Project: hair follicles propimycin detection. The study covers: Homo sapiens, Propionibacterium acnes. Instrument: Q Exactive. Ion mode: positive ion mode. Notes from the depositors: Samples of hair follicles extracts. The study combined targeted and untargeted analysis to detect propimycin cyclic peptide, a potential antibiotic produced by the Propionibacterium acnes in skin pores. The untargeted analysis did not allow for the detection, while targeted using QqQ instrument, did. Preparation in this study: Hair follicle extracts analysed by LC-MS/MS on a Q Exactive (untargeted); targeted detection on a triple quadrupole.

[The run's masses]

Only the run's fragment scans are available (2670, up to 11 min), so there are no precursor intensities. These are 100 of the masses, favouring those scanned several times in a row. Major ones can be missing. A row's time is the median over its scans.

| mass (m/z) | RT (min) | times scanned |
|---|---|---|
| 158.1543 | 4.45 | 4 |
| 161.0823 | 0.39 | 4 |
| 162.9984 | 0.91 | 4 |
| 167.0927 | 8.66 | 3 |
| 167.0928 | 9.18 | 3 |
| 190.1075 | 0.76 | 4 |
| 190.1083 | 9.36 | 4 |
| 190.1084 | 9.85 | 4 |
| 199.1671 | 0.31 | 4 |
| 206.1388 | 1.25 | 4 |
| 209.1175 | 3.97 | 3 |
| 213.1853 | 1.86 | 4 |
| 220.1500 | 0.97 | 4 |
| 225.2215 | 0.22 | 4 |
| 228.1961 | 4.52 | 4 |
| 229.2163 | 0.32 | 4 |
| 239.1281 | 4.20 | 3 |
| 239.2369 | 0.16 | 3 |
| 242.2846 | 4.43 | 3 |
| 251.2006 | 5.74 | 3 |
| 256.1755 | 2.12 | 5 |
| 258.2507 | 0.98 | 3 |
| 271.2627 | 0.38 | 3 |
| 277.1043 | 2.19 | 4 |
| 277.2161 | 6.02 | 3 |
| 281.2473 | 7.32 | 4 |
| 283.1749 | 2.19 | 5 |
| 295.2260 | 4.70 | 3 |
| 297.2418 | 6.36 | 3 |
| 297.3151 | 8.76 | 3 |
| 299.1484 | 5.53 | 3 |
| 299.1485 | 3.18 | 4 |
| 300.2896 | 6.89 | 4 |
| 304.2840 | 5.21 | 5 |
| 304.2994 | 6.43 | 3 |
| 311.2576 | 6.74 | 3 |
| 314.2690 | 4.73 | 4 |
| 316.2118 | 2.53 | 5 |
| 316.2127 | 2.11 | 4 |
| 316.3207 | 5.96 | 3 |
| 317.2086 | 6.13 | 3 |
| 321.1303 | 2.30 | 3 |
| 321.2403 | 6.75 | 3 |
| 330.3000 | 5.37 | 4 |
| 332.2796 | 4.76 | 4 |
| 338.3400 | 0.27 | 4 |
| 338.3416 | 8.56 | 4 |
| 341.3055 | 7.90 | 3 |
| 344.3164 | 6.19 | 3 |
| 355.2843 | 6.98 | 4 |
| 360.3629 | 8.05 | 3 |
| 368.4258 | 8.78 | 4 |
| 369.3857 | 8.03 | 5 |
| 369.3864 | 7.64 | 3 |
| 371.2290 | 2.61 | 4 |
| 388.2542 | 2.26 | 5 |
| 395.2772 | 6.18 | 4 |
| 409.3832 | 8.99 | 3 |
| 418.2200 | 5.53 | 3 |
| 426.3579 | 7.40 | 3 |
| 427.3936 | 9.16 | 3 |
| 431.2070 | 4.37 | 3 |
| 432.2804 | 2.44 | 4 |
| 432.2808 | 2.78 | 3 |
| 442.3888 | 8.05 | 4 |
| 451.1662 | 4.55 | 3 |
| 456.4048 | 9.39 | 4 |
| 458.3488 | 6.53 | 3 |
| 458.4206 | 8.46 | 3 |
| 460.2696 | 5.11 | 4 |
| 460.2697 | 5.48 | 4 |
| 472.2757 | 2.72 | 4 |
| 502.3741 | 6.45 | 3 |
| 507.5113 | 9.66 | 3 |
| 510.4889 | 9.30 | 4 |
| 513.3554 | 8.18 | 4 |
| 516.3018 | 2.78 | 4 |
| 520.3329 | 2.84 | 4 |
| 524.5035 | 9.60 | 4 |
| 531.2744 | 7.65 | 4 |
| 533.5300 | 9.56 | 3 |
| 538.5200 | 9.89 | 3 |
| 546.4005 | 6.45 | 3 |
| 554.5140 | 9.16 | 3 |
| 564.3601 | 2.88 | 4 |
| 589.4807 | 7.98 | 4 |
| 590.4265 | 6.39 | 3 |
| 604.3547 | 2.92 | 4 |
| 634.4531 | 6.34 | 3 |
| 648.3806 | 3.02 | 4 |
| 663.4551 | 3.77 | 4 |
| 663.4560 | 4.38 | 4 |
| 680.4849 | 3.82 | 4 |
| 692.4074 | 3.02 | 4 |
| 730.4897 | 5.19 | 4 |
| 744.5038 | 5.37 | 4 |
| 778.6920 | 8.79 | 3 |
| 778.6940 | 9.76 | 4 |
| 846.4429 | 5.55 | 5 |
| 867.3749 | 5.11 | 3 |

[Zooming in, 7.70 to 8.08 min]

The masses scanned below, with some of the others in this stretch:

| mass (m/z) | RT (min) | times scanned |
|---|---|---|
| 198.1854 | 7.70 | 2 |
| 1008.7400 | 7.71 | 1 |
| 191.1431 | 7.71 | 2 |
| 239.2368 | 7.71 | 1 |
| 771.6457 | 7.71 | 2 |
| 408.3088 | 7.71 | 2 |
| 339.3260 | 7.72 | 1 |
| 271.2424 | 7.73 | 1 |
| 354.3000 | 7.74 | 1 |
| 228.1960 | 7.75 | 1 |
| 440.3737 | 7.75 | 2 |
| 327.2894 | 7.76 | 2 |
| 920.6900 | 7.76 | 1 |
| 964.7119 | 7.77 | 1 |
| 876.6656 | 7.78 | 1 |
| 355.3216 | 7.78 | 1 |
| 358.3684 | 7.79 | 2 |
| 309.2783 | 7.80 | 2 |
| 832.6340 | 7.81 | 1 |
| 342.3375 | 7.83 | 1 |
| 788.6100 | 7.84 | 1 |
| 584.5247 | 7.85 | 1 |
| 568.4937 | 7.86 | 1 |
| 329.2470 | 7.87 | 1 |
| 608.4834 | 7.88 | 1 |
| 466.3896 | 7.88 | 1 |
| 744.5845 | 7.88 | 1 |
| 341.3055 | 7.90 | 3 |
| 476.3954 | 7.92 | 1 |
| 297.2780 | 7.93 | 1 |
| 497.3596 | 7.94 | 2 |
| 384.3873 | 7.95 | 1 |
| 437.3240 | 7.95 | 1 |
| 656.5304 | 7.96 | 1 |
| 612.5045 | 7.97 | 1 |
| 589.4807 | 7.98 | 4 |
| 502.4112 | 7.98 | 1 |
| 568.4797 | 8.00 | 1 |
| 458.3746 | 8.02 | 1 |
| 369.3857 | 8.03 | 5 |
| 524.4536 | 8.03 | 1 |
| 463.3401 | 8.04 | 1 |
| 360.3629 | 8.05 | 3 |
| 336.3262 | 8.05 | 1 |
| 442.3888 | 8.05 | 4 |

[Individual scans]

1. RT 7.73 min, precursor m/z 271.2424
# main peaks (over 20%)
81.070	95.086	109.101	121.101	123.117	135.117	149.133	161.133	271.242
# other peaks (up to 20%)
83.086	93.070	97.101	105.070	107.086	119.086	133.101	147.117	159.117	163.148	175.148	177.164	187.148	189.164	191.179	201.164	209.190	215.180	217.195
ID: The ion is C20H31+.
Peak formulas, by exact mass:
271.242 precursor
217.195 C16H25+ loss of C4H6
215.180 C16H23+ loss of C4H8
201.164 C15H21+ loss of C5H10
191.179 C14H23+ loss of C6H8
189.164 C14H21+ loss of C6H10
187.148 C14H19+ loss of C6H12
177.164 C13H21+ loss of C7H10
175.148 C13H19+ loss of C7H12
163.148 C12H19+
161.133 C12H17+
159.117 C12H15+
149.133 C11H17+
147.117 C11H15+
133.101 C10H13+
119.086 C9H11+
109.101 C8H13+
107.086 C8H11+
105.070 C8H9+
97.101 C7H13+
95.086 C7H11+
93.070 C7H9+
83.086 C6H11+
81.070 C6H9+

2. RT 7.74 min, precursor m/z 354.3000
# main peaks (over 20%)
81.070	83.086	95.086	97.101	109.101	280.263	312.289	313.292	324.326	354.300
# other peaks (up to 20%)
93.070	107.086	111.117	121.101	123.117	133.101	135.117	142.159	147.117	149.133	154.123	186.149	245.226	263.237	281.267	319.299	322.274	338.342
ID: The ion is C21H40NO3+.
Peak formulas, by exact mass:
354.300 precursor
322.274 C20H36NO2+ loss of CH4O
312.289 C19H38NO2+ loss of C2H2O
280.263 C18H34NO+ loss of C3H6O2
263.237 C18H31O+ loss of C3H9NO2
245.226 C18H29+
186.149 C10H20NO2+
154.123 C9H16NO+
149.133 C11H17+
147.117 C11H15+
142.159 C9H20N+
133.101 C10H13+
111.117 C8H15+
109.101 C8H13+
107.086 C8H11+
97.101 C7H13+
95.086 C7H11+
93.070 C7H9+
83.086 C6H11+
81.070 C6H9+

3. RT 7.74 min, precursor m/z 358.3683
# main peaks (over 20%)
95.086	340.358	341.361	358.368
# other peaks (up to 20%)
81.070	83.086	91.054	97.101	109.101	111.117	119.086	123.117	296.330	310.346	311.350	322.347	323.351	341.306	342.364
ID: C22H48NO2+; most likely C22H47NO2 as [M+H]+. No structure assigned.
Peak formulas, by exact mass:
358.368 precursor
340.358 C22H46NO+ loss of H2O
322.347 C22H44N+ loss of 2 H2O
310.346 C21H44N+ loss of CH4O2
296.330 C20H42N+ loss of C2H6O2
109.101 C8H13+
97.101 C7H13+
95.086 C7H11+
83.086 C6H11+
81.070 C6H9+

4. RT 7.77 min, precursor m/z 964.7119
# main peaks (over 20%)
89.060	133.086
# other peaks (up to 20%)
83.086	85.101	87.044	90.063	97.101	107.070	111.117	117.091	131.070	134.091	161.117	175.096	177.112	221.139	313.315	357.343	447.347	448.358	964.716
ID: C48H102NO17+; most likely C48H98O17 as [M+NH4]+. No structure assigned.
Peak formulas, by exact mass:
964.716 precursor
447.347 C28H47O4+
177.112 C8H17O4+
133.086 C6H13O3+
131.070 C6H11O3+
117.091 C6H13O2+
97.101 C7H13+
89.060 C4H9O2+
87.044 C4H7O2+
85.101 C6H13+
83.086 C6H11+

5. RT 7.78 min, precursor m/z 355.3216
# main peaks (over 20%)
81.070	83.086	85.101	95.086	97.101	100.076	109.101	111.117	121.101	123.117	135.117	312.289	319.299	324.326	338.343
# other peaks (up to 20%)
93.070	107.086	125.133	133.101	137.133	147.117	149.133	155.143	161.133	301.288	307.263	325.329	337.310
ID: The ion is C22H43O3+.
Peak formulas, by exact mass:
337.310 C22H41O2+ loss of H2O
319.299 C22H39O+ loss of 2 H2O
307.263 C20H35O2+
301.288 C22H37+ loss of 3 H2O
161.133 C12H17+
155.143 C10H19O+
149.133 C11H17+
147.117 C11H15+
137.133 C10H17+
133.101 C10H13+
125.133 C9H17+
111.117 C8H15+
109.101 C8H13+
107.086 C8H11+
97.101 C7H13+
95.086 C7H11+
93.070 C7H9+
85.101 C6H13+
83.086 C6H11+
81.070 C6H9+

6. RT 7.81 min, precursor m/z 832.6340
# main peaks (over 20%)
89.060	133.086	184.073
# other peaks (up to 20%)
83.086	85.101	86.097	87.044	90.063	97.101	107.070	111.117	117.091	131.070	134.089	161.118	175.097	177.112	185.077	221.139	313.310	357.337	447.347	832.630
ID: C42H90NO14+; most likely C42H86O14 as [M+NH4]+. No structure assigned.
Peak formulas, by exact mass:
832.630 precursor
447.347 C28H47O4+
313.310 C20H41O2+
177.112 C8H17O4+
133.086 C6H13O3+
117.091 C6H13O2+
97.101 C7H13+
89.060 C4H9O2+
87.044 C4H7O2+
85.101 C6H13+
83.086 C6H11+

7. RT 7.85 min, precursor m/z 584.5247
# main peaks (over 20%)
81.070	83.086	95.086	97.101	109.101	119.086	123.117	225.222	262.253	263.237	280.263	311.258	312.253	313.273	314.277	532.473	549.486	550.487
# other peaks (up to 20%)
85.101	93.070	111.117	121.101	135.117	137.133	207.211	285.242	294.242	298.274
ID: The ion is C35H70NO5+.
Peak formulas, by exact mass:
549.486 C35H65O4+ loss of H2O + NH3
532.473 C34H62NO3+
313.273 C19H37O3+
312.253 C18H34NO3+
311.258 C19H35O3+
298.274 C18H36NO2+
294.242 C18H32NO2+
285.242 C17H33O3+
280.263 C18H34NO+
263.237 C18H31O+
262.253 C18H32N+
225.222 C15H29O+
207.211 C15H27+
137.133 C10H17+
119.086 C9H11+
111.117 C8H15+
109.101 C8H13+
97.101 C7H13+
95.086 C7H11+
93.070 C7H9+
85.101 C6H13+
83.086 C6H11+
81.070 C6H9+

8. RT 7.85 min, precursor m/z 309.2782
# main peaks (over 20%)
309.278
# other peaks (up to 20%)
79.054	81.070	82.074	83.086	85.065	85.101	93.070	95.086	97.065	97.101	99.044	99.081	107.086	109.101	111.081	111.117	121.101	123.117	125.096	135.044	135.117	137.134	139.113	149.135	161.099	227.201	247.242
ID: The ion is C20H37O2+.
Peak formulas, by exact mass:
309.278 precursor
247.242 C18H31+ loss of C2H6O2
227.201 C14H27O2+ loss of C6H10
125.096 C8H13O+
111.117 C8H15+
111.081 C7H11O+
109.101 C8H13+
107.086 C8H11+
99.081 C6H11O+
99.044 C5H7O2+
97.101 C7H13+
97.065 C6H9O+
95.086 C7H11+
93.070 C7H9+
85.101 C6H13+
85.065 C5H9O+
83.086 C6H11+
81.070 C6H9+
79.054 C6H7+

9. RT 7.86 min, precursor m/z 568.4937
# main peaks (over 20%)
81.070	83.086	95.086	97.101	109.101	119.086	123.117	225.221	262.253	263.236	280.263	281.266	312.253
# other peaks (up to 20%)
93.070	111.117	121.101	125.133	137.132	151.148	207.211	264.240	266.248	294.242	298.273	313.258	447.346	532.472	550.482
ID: C34H66NO5+; most likely C34H65NO5 as [M+H]+. No structure assigned.
Peak formulas, by exact mass:
550.482 C34H64NO4+ loss of H2O
532.472 C34H62NO3+ loss of 2 H2O
312.253 C18H34NO3+
298.273 C18H36NO2+
294.242 C18H32NO2+
280.263 C18H34NO+
266.248 C17H32NO+
263.236 C18H31O+
262.253 C18H32N+
225.221 C15H29O+
207.211 C15H27+
151.148 C11H19+
137.132 C10H17+
125.133 C9H17+
119.086 C9H11+
111.117 C8H15+
109.101 C8H13+
97.101 C7H13+
95.086 C7H11+
93.070 C7H9+
83.086 C6H11+
81.070 C6H9+

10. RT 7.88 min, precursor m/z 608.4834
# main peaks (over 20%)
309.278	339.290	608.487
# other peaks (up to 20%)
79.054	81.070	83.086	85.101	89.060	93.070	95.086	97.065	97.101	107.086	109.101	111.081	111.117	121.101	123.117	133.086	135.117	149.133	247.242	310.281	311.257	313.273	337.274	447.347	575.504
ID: Tentatively the lipid Cer 34:1;O5 (C34H67NO6, [M+Na]+). Another ion of the same compound would help confirm this.
Peak formulas, by exact mass:
608.487 precursor
447.347 C26H48NaO4+
339.290 C21H39O3+
337.274 C21H37O3+
313.273 C19H37O3+
247.242 C18H31+
149.133 C11H17+
111.117 C8H15+
111.081 C7H11O+
109.101 C8H13+
107.086 C8H11+
97.101 C7H13+
97.065 C6H9O+
95.086 C7H11+
93.070 C7H9+
85.101 C6H13+
83.086 C6H11+
81.070 C6H9+
79.054 C6H7+

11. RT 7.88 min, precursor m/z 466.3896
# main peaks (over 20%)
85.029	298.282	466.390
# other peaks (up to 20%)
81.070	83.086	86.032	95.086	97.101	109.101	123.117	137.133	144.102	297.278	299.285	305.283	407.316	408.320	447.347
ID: acylcarnitine; CAR 21:2; C28H51NO4; [M+H]+. The chain is known only by its carbons and double bonds.
Peak formulas, by exact mass:
466.390 precursor
407.316 C25H43O4+ loss of C3H9N
305.283 C21H37O+
297.278 C19H37O2+
109.101 C8H13+
95.086 C7H11+
85.029 C4H5O2+
81.070 C6H9+

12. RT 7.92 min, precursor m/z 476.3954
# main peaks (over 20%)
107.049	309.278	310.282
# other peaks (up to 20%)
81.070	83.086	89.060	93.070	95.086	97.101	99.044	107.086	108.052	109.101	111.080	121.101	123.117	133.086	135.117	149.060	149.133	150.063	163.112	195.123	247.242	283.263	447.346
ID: C26H54NO6+; most likely C26H50O6 as [M+NH4]+. No structure assigned. Much of the strong signal is not assigned to this ion.

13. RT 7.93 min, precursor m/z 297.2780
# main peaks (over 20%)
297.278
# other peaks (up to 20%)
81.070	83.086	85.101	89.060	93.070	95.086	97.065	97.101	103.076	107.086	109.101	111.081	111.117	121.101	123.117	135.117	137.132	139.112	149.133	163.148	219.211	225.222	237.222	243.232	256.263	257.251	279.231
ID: The ion is C19H37O2+.
Peak formulas, by exact mass:
297.278 precursor
243.232 C15H31O2+ loss of C4H6
237.222 C16H29O+ loss of C3H8O
225.222 C15H29O+ loss of C4H8O
219.211 C16H27+
163.148 C12H19+
149.133 C11H17+
139.112 C9H15O+
137.132 C10H17+
111.117 C8H15+
111.081 C7H11O+
109.101 C8H13+
107.086 C8H11+
97.101 C7H13+
97.065 C6H9O+
95.086 C7H11+
93.070 C7H9+
85.101 C6H13+
83.086 C6H11+
81.070 C6H9+

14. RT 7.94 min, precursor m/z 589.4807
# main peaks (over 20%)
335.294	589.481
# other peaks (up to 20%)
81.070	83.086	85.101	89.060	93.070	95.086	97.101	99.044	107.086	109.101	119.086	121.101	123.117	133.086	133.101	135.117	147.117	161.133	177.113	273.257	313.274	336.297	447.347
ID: C35H66NaO5+; most likely C35H66O5 as [M+Na]+. No structure assigned. Class: Glycerolipids. This scan alone may not settle the call.
Peak formulas, by exact mass:
589.481 precursor
335.294 C22H39O2+
313.274 C19H37O3+
109.101 C8H13+
97.101 C7H13+
95.086 C7H11+
83.086 C6H11+
81.070 C6H9+

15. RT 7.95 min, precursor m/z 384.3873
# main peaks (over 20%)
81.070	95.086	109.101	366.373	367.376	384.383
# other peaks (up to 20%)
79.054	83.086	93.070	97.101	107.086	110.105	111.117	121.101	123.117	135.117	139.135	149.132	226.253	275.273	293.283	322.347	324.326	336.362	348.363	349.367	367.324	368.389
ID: Small ions: 149.132 C11H17+, 111.117 C8H15+, 109.101 C8H13+, 107.086 C8H11+, 97.101 C7H13+, 95.086 C7H11+, 93.070 C7H9+, 83.086 C6H11+, 81.070 C6H9+. No confident formula. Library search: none.

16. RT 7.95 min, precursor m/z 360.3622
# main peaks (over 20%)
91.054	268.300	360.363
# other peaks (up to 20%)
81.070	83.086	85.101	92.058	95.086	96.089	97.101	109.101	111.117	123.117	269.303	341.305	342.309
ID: Cetalkonium, CCCCCCCCCCCCCCCC[N+](C)(C)Cc1ccccc1 or a close isomer (C25H46N, [M]+).
Peak formulas, by exact mass:
360.363 precursor
268.300 C18H38N+ loss of C7H8
109.101 C8H13+
97.101 C7H13+
95.086 C7H11+
91.054 C7H7+
85.101 C6H13+
83.086 C6H11+
81.070 C6H9+

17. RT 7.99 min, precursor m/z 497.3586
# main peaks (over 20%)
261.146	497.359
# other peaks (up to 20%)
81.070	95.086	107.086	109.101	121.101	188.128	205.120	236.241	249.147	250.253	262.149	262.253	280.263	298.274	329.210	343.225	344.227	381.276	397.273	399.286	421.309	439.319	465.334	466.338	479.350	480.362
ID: Best ion formula, uncertain: C30H50NaO4+.
Peak formulas, by exact mass:
497.359 precursor
479.350 C30H48NaO3+ loss of H2O
465.334 C29H46NaO3+ loss of CH4O
399.286 C24H40NaO3+ loss of C6H10O
397.273 C24H38NaO3+
381.276 C24H38NaO2+
343.225 C20H32NaO3+
261.146 C14H22NaO3+
249.147 C13H22NaO3+
205.120 C11H18NaO2+
109.101 C8H13+
107.086 C8H11+
95.086 C7H11+
81.070 C6H9+
Candidates for C30H50O4 [M+Na]+, with the chance of each:
Isoiridogermanal, CC(C)=CCCC(C)=CCC(O)C(C)=CCCC1(C)C(CCCO)C(=C(C)C=O)CCC1(C)O (0.07)
CC(C)=CC(O)CC(C)=CCCC(C)=CCCC1(C)C(CCCO)C(=C(C)C=O)CCC1(C)O (0.04)
not listed (0.89)

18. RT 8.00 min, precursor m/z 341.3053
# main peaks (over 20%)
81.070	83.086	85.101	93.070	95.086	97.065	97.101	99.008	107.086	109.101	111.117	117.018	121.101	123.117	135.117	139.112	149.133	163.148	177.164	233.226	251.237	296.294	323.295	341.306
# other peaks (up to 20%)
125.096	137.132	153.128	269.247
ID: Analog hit: Lactobacillic acid | CCCCCCC1CC1CCCCCCCCCC(=O)O | [M+H]+ | delta +44.0262 | +C2H4O. (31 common, 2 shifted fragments) Likely C21H40O3, observed as [M+H]+. Treat the relationship as a lead only.
Peak formulas, by exact mass:
341.306 precursor
323.295 C21H39O2+ loss of H2O
177.164 C13H21+
163.148 C12H19+
153.128 C10H17O+
149.133 C11H17+
139.112 C9H15O+
137.132 C10H17+
125.096 C8H13O+
111.117 C8H15+
109.101 C8H13+
107.086 C8H11+
97.101 C7H13+
97.065 C6H9O+
95.086 C7H11+
93.070 C7H9+
85.101 C6H13+
83.086 C6H11+
81.070 C6H9+

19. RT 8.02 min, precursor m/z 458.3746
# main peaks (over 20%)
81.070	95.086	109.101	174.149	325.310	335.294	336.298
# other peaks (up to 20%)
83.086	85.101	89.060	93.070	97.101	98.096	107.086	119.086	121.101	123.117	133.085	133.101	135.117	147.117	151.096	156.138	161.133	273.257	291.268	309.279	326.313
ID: Small ions: 161.133 C12H17+, 147.117 C11H15+, 133.101 C10H13+, 119.086 C9H11+, 109.101 C8H13+, 107.086 C8H11+, 98.096 C6H12N+, 97.101 C7H13+, 95.086 C7H11+, 93.070 C7H9+, 89.060 C4H9O2+, 85.101 C6H13+, 83.086 C6H11+, 81.070 C6H9+. Candidate ion formulas, none certain: C28H48N3O2+ 0.29. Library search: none.

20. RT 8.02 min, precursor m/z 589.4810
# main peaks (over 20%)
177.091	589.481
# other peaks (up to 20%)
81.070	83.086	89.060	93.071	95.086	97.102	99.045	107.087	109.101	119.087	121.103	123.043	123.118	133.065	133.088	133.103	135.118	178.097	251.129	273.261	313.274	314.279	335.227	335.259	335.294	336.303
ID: C35H66NaO5+; most likely C35H66O5 as [M+Na]+. No structure assigned. Class: Glycerolipids.
Peak formulas, by exact mass:
589.481 precursor
335.294 C22H39O2+
335.259 C21H35O3+
313.274 C19H37O3+
177.091 C11H13O2+
133.065 C9H9O+
123.043 C7H7O2+
109.101 C8H13+
97.102 C7H13+
95.086 C7H11+
93.071 C7H9+
83.086 C6H11+
81.070 C6H9+

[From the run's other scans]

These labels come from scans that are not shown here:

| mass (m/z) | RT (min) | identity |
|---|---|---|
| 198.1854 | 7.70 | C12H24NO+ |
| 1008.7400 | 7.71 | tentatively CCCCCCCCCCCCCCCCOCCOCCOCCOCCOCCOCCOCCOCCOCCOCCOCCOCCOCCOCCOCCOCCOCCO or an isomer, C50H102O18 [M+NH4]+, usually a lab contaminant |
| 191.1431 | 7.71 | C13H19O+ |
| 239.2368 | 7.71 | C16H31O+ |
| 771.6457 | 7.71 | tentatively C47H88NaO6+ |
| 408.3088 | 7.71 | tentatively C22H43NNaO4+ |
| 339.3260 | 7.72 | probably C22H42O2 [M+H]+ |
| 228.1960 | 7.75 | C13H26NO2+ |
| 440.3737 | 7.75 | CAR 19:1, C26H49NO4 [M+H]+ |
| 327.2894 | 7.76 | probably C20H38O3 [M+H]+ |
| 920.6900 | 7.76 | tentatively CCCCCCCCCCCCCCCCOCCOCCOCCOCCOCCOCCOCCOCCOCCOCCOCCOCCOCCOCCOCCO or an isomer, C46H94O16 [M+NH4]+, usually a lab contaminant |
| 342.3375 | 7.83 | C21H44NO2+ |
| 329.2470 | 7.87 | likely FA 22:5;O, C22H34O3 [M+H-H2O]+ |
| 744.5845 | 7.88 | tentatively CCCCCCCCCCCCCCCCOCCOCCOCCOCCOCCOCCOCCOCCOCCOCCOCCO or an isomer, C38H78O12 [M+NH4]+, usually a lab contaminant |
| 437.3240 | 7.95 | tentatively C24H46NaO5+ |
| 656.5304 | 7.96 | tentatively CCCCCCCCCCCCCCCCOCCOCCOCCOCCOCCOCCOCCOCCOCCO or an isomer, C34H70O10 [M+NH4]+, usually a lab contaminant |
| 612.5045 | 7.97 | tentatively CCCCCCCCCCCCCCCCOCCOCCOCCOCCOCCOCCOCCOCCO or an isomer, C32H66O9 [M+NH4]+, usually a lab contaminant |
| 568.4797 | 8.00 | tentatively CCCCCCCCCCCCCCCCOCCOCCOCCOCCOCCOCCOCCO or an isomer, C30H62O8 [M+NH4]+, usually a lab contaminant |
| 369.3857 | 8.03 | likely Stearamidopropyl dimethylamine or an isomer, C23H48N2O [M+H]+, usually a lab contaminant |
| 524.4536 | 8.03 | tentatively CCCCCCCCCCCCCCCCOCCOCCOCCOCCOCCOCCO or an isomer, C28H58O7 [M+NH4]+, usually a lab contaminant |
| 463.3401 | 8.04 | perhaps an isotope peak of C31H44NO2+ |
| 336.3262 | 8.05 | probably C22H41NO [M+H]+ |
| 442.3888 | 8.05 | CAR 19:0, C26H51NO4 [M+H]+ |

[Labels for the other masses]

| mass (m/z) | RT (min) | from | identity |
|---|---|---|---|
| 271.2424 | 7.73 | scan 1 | C20H31+ |
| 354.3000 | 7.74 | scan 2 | C21H40NO3+ |
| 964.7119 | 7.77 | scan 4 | probably C48H98O17 [M+NH4]+, in a PEG-type series, so probably a contaminant |
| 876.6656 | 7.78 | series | probably an ethoxylated polymer, in a series 44.026 Da apart in neutral mass |
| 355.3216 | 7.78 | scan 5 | C22H43O3+ |
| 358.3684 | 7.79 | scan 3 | probably C22H47NO2 [M+H]+ |
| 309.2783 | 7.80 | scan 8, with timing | probably [M+H-H2O]+ of the molecule that gives 327.2894 (C20H38O3) |
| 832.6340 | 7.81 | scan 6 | probably C42H86O14 [M+NH4]+, in a PEG-type series, so probably a contaminant |
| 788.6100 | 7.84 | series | probably an ethoxylated polymer, in a series 44.026 Da apart in neutral mass |
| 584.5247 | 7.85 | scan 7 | C35H70NO5+ |
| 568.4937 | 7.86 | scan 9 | probably C34H65NO5 [M+H]+ |
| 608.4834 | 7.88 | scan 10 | tentatively Cer 34:1;O5, C34H67NO6 [M+Na]+ |
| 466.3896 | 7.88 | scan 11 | CAR 21:2, C28H51NO4 [M+H]+ |
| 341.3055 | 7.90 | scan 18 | probably C21H40O3 [M+H]+ |
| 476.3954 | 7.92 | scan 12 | probably C26H50O6 [M+NH4]+ (the spectrum may be mixed) |
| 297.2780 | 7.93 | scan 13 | C19H37O2+ |
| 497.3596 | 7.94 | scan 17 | tentatively C30H50NaO4+ |
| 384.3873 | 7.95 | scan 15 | no label |
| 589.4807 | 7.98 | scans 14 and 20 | probably C35H66O5 [M+Na]+ |
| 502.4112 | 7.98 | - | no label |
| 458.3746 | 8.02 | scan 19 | no label |
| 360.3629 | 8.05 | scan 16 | Cetalkonium or an isomer, C25H46N [M]+, usually a lab contaminant |

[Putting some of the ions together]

- At 7.76 min, 2 masses probably come from one molecule, C20H38O3: 327.2894 [M+H]+ and 309.2783 [M+H-H2O]+.